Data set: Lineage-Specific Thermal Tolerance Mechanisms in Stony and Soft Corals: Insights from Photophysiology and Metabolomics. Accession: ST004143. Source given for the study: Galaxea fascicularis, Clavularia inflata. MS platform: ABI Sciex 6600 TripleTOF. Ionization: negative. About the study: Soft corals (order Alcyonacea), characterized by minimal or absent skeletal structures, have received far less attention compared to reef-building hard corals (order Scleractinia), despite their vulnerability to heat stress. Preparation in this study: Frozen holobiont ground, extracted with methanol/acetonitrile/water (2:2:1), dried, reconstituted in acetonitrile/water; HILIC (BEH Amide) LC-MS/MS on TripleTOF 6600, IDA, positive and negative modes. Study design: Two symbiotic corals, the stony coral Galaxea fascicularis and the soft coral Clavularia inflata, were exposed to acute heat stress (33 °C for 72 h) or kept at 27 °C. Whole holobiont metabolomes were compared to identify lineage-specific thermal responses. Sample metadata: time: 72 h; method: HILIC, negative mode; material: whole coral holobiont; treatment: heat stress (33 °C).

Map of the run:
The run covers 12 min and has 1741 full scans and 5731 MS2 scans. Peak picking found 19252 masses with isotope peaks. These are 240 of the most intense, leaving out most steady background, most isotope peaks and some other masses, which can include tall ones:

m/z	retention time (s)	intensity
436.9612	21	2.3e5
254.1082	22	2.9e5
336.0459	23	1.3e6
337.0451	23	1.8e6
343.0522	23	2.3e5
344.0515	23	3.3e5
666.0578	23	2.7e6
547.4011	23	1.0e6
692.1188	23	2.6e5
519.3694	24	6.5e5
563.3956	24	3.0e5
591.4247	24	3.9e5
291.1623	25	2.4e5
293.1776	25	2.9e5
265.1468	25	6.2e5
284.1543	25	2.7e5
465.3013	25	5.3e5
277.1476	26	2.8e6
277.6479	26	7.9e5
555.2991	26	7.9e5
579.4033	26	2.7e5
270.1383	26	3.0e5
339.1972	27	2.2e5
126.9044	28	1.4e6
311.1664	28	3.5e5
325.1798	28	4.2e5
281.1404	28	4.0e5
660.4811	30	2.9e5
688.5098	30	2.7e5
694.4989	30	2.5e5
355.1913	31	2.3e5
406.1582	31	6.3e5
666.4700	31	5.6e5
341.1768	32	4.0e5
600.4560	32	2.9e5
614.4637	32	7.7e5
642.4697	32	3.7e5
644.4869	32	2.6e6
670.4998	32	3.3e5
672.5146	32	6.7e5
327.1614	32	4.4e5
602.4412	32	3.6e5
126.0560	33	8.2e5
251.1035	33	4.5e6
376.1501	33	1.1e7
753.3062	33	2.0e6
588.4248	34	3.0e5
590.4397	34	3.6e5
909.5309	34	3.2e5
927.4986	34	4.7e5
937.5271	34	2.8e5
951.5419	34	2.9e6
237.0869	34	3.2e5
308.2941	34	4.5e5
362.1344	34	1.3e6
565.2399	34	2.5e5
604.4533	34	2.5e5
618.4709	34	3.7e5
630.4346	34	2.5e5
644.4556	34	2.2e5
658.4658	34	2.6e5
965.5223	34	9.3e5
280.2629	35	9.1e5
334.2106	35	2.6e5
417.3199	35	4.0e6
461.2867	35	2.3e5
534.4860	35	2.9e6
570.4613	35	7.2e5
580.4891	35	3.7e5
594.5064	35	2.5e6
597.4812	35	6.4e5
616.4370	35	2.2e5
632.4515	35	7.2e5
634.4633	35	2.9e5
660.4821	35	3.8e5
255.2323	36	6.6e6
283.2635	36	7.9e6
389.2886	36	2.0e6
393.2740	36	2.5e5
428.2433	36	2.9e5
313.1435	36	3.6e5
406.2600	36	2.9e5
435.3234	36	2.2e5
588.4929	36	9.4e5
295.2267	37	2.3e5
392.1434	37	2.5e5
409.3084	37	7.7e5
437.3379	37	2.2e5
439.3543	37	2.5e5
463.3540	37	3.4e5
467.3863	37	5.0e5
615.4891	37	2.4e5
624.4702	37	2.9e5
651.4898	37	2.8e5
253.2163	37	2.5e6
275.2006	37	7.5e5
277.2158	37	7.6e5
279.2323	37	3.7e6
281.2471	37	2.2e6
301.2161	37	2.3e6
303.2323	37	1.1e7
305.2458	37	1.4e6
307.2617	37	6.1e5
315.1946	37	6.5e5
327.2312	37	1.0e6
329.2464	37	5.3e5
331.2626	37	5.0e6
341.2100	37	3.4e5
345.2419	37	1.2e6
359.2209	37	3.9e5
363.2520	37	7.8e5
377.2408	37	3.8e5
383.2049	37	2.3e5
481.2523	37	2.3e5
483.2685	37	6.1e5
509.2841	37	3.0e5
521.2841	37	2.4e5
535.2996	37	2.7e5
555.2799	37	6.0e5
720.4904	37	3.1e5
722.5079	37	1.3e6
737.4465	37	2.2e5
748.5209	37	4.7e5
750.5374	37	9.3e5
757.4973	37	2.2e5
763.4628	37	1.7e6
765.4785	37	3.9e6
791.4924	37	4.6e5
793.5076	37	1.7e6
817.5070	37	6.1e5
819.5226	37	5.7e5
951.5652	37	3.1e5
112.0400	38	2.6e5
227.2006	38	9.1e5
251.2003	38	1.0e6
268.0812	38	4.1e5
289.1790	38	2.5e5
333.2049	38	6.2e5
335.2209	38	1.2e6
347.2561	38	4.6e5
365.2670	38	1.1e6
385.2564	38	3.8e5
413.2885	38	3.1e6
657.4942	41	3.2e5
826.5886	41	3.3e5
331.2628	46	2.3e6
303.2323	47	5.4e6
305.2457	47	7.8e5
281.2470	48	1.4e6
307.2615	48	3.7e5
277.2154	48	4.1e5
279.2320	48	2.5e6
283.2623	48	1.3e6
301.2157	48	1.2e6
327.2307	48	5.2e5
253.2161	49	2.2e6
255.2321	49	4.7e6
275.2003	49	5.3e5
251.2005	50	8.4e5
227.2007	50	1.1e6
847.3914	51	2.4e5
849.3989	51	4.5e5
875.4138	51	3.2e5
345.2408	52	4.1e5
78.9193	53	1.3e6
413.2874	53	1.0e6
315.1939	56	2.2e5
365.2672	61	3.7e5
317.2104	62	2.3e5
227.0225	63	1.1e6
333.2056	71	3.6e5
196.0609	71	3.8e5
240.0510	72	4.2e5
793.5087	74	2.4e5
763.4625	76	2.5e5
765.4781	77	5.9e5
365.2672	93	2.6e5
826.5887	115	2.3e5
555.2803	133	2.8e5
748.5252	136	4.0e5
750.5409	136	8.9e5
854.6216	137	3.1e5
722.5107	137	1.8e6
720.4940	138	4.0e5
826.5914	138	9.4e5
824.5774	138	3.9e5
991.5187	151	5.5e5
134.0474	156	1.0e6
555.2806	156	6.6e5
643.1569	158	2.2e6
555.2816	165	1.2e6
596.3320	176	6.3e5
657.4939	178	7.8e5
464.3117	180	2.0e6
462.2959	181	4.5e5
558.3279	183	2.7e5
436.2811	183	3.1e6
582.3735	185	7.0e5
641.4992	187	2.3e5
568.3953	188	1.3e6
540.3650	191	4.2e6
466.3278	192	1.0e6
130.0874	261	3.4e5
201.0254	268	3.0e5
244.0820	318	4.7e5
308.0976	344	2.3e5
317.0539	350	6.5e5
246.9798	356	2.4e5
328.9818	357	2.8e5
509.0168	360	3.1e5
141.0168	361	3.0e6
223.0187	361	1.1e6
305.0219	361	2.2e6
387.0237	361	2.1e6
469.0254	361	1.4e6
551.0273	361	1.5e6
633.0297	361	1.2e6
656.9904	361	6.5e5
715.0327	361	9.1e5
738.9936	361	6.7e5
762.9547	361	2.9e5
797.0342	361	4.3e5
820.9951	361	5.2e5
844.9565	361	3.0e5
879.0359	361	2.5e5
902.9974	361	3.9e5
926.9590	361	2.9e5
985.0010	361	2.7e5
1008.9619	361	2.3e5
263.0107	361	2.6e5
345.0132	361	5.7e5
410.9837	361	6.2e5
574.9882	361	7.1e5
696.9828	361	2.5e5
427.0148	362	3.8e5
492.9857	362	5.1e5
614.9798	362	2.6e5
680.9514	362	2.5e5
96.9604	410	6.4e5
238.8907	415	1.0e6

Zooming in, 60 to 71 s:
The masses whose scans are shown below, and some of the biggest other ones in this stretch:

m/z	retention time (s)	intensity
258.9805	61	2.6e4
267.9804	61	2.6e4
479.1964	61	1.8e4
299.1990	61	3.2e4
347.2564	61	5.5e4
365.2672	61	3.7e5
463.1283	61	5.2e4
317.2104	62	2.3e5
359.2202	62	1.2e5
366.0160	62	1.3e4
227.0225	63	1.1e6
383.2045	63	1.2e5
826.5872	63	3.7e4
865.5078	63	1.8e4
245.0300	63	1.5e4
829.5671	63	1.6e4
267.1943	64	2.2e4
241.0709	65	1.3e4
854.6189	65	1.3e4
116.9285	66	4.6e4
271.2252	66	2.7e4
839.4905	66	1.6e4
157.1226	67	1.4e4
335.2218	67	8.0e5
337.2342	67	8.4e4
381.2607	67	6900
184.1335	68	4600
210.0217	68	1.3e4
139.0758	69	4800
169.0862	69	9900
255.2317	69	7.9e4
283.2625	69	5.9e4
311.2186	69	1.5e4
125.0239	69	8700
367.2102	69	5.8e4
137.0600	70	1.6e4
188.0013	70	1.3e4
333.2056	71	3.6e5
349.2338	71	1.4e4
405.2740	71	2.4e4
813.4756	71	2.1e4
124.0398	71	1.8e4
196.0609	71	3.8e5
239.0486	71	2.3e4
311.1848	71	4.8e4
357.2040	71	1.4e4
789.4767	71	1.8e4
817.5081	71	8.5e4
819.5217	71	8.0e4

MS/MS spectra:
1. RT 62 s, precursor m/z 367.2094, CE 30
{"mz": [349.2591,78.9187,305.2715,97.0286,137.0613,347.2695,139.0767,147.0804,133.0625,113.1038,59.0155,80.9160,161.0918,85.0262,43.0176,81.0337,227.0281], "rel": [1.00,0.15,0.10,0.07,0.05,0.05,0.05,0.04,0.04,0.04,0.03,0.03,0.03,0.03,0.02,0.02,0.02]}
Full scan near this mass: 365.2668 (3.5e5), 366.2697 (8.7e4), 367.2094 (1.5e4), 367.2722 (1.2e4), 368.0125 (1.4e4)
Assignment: Composition C20H31O6-; not identified further. This scan alone may not settle the call. Some main peaks are unassigned, so the spectrum may be mixed.

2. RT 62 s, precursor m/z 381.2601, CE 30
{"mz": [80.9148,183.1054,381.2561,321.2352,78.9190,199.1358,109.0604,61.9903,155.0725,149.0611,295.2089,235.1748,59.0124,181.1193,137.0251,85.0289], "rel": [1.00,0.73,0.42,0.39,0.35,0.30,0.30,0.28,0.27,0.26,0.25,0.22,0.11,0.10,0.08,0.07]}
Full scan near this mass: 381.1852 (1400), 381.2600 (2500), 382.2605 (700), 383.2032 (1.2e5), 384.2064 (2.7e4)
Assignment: Composition C22H37O5-; not identified further. This scan alone may not settle the call. Some main peaks are unassigned, so the spectrum may be mixed.

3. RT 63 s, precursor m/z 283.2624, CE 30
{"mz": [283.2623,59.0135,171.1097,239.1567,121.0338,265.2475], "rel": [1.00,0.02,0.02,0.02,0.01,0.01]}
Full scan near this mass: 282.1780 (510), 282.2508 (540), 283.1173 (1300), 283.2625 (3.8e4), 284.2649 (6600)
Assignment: Composition C18H35O2-; not identified further.

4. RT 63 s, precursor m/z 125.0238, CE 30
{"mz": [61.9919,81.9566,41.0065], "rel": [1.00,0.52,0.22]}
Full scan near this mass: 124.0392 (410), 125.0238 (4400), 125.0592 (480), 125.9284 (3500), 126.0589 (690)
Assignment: Composition C6H5O3-; not identified further. This scan alone may not settle the call. Some main peaks are unassigned, so the spectrum may be mixed.

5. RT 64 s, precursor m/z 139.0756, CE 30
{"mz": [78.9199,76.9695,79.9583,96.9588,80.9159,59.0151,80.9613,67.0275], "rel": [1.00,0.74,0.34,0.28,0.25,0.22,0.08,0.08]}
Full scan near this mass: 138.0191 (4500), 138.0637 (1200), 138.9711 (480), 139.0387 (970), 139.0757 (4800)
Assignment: Likely formula C8H12O2 ([M-H]-, ion C8H11O2-). Some main peaks are unassigned, so the spectrum may be mixed.

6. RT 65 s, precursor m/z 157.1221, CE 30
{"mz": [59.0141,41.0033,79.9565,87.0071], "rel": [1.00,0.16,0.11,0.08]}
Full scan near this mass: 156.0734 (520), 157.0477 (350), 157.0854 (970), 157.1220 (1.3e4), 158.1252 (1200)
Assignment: Likely formula C9H18O2 ([M-H]-, ion C9H17O2-).
Candidates for C9H18O2 [M-H]-, with the chance of each: 32% Heptyl acetate, CCCCCCCOC(C)=O; 68% none of these
Peak formulas, by exact mass: 59.0141 C2H3O2- loss of C7H14; 41.0033 C2HO-

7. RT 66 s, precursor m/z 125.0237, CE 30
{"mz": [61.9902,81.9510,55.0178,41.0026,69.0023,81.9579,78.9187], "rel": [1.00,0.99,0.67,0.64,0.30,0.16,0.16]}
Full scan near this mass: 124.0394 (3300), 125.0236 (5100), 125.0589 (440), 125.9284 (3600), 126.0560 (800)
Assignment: Composition C6H5O3-; not identified further. Some main peaks are unassigned, so the spectrum may be mixed.

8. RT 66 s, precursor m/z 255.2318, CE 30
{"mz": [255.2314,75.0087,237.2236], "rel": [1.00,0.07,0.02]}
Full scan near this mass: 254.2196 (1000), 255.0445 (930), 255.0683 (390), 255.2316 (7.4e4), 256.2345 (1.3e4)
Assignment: Best ion formula, uncertain: C16H31O2-. This scan alone may not settle the call.

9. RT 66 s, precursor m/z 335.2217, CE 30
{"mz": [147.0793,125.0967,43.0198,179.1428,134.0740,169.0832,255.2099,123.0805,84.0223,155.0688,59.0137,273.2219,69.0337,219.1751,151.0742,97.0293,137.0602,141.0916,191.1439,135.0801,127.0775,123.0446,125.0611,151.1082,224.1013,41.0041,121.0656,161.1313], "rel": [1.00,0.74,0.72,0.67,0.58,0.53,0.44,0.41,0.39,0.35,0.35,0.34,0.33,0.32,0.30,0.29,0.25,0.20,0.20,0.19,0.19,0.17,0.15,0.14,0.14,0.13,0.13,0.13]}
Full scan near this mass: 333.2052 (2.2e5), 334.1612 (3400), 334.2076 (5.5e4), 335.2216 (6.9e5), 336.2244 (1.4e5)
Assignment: Composition C20H31O4-; not identified further.
Peak formulas, by exact mass: 273.2219 C19H29O- loss of CH2O3; 255.2099 C19H27- loss of CH4O4; 219.1751 C15H23O-; 191.1439 C13H19O-; 179.1428 C12H19O-; 141.0916 C8H13O2-; 137.0602 C8H9O2-; 127.0775 C7H11O2-; 125.0967 C8H13O-; 125.0611 C7H9O2-; 123.0805 C8H11O-; 123.0446 C7H7O2-; 121.0656 C8H9O-; 97.0293 C5H5O2-; 69.0337 C4H5O-; 59.0137 C2H3O2-; 43.0198 C2H3O-; 41.0041 C2HO-

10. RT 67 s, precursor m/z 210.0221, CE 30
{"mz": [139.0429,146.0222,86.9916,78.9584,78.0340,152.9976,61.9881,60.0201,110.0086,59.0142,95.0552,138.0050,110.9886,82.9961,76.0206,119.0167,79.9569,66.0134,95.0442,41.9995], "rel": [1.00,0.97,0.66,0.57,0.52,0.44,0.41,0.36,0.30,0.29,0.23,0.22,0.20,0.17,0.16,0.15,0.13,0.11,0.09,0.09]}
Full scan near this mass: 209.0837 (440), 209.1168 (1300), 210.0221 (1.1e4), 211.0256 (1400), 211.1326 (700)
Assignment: Best ion formula, uncertain: C9H8NO3S-. This scan alone may not settle the call. Some main peaks are unassigned, so the spectrum may be mixed.

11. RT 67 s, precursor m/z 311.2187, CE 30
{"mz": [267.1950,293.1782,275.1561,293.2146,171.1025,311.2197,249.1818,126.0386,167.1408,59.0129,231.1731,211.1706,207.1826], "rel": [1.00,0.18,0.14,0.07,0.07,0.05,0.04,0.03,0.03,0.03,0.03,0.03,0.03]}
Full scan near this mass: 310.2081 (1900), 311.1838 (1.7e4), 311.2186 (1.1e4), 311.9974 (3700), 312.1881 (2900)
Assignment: Ranked ion formulas (unconfirmed): C18H31O4-, score 0.32. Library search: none. The spectrum may be mixed.

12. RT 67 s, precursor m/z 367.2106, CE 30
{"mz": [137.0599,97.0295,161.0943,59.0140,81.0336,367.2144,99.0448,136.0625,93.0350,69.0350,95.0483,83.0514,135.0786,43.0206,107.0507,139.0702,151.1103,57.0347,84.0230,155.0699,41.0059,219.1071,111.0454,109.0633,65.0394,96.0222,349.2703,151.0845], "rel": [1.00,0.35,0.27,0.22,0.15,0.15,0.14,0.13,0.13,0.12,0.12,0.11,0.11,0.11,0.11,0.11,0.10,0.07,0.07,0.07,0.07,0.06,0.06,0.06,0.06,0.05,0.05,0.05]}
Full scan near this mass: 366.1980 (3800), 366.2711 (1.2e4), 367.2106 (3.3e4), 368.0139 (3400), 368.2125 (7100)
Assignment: Likely formula C20H32O6 ([M-H]-, ion C20H31O6-).
Peak formulas, by exact mass: 367.2144 C20H31O6- (precursor); 155.0699 C8H11O3-; 137.0599 C8H9O2-; 111.0454 C6H7O2-; 107.0507 C7H7O-; 99.0448 C5H7O2-; 97.0295 C5H5O2-; 93.0350 C6H5O-; 83.0514 C5H7O-; 81.0336 C5H5O-; 69.0350 C4H5O-; 65.0394 C5H5-; 59.0140 C2H3O2-; 57.0347 C3H5O-

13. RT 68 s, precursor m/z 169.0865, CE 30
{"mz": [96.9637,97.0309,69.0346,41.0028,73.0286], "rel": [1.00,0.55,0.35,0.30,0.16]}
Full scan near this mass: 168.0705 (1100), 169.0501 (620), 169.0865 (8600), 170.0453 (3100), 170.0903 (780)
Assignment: Best ion formula, uncertain: C9H13O3-.

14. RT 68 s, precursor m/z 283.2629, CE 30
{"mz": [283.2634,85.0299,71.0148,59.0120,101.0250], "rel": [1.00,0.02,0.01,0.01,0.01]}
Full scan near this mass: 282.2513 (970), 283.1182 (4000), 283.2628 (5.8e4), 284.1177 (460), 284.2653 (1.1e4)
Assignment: Composition C18H35O2-; not identified further.
Peak formulas, by exact mass: 283.2634 C18H35O2- (precursor); 85.0299 C4H5O2-; 71.0148 C3H3O2-

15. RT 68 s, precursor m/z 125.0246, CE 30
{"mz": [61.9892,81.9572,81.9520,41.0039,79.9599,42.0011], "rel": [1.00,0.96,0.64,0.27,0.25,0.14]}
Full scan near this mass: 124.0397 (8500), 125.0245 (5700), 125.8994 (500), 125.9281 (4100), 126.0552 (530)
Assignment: Composition C6H5O3-; not identified further. This scan alone may not settle the call. Some main peaks are unassigned, so the spectrum may be mixed.

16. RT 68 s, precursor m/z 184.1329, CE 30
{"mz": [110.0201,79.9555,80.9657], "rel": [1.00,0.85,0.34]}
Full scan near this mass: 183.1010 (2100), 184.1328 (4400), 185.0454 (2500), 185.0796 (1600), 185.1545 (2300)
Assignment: Best ion formula, uncertain: C10H18NO2-. Some main peaks are unassigned, so the spectrum may be mixed.

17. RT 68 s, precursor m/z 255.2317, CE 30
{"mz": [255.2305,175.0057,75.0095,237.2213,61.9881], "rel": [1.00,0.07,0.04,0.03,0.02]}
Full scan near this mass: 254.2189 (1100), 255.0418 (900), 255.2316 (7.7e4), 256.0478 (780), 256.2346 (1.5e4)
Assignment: Best ion formula, uncertain: C16H31O2-.

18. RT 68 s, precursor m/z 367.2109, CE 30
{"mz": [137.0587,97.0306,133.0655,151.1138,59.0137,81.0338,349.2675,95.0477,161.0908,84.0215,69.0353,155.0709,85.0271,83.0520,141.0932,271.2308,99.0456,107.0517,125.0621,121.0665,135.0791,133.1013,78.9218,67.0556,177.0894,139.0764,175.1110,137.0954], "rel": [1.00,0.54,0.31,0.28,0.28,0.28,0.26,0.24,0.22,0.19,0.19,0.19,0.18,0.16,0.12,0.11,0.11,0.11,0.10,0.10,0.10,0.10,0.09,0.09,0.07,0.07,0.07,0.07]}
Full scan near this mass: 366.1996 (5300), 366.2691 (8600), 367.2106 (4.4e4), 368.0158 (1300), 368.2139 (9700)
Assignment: Likely formula C20H32O6 ([M-H]-, ion C20H31O6-). This scan alone may not settle the call.
Peak formulas, by exact mass: 175.1110 C12H15O-; 155.0709 C8H11O3-; 151.1138 C10H15O-; 141.0932 C8H13O2-; 139.0764 C8H11O2-; 137.0954 C9H13O-; 133.1013 C10H13-; 133.0655 C9H9O-; 121.0665 C8H9O-; 99.0456 C5H7O2-; 97.0306 C5H5O2-; 81.0338 C5H5O-; 69.0353 C4H5O-; 67.0556 C5H7-; 59.0137 C2H3O2-

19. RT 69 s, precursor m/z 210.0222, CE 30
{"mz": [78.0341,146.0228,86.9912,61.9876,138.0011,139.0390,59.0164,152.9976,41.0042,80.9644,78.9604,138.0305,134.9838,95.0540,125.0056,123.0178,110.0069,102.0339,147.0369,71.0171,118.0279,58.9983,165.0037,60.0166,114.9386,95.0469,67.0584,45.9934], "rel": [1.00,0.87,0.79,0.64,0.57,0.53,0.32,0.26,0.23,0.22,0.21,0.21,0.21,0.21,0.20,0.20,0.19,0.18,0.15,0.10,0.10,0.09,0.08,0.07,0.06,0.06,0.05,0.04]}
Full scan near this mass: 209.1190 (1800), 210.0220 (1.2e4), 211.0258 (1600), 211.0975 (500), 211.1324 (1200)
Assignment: Best ion formula, uncertain: C9H8NO3S-. This scan alone may not settle the call.
Peak formulas, by exact mass: 139.0390 C7H7O3- loss of C2HNS; 138.0011 C6H4NOS- loss of C3H4O2; 125.0056 C6H5OS- loss of C3H3NO2; 110.0069 C5H4NS-; 102.0339 C7H4N-; 86.9912 C3H3OS-; 80.9644 HO3S-; 78.0341 C5H4N-; 41.0042 C2HO-

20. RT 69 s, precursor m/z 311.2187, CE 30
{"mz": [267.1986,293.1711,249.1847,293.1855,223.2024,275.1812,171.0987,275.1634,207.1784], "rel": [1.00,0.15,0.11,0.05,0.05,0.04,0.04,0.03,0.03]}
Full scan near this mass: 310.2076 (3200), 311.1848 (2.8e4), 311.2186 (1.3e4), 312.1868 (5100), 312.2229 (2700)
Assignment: Ranked ion formulas (unconfirmed): C18H31O4-, score 0.77. The first would be C18H32O4 as [M-H]-. Assuming C18H31O4-: assigned ions: 267.1986 C16H27O3-, 249.1847 C16H25O2-. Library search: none. The spectrum may be mixed.

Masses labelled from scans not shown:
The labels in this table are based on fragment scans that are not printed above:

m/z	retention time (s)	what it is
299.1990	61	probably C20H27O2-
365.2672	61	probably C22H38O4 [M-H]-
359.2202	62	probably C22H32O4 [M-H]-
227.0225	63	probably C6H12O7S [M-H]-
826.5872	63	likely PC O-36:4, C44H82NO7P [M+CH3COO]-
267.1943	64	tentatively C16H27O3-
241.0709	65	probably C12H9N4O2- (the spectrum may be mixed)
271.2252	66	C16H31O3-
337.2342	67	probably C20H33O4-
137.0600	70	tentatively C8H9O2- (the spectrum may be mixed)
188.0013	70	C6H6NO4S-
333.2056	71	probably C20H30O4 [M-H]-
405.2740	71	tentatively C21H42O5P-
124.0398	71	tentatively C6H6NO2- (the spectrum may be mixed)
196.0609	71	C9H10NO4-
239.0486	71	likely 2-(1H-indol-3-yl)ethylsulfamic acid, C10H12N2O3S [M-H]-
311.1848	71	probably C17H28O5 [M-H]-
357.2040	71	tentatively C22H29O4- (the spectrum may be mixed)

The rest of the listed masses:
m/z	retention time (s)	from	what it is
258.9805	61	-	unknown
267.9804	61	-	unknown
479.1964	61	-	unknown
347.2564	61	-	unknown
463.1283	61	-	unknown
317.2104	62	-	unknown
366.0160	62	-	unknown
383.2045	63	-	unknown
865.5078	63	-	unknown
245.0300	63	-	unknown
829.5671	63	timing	probably [M+NO3]- of the molecule that gives 826.5872 (likely PC O-36:4)
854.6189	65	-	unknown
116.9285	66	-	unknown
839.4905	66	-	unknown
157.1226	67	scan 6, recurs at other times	probably C9H18O2 [M-H]- (perhaps background, or a peak's tail)
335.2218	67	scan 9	C20H31O4-
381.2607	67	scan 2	probably C22H37O5- (the spectrum may be mixed)
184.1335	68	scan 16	tentatively C10H18NO2- (the spectrum may be mixed)
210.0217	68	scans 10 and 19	tentatively C9H8NO3S- (the spectrum may be mixed)
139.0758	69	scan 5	probably C8H12O2 [M-H]- (the spectrum may be mixed)
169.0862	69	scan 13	tentatively C9H13O3-
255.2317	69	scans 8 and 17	tentatively C16H31O2-
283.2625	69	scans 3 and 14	probably C18H35O2-
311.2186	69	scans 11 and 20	unknown
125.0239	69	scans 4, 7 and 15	probably C6H5O3- (the spectrum may be mixed)
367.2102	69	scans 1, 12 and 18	probably C20H32O6 [M-H]-
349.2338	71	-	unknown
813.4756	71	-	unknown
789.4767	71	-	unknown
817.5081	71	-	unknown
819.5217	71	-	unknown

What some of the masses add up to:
- At 63 s, 2 masses probably come from one molecule, likely PC O-36:4 (C44H82NO7P): 826.5872 [M+CH3COO]- and 829.5671 [M+NO3]-.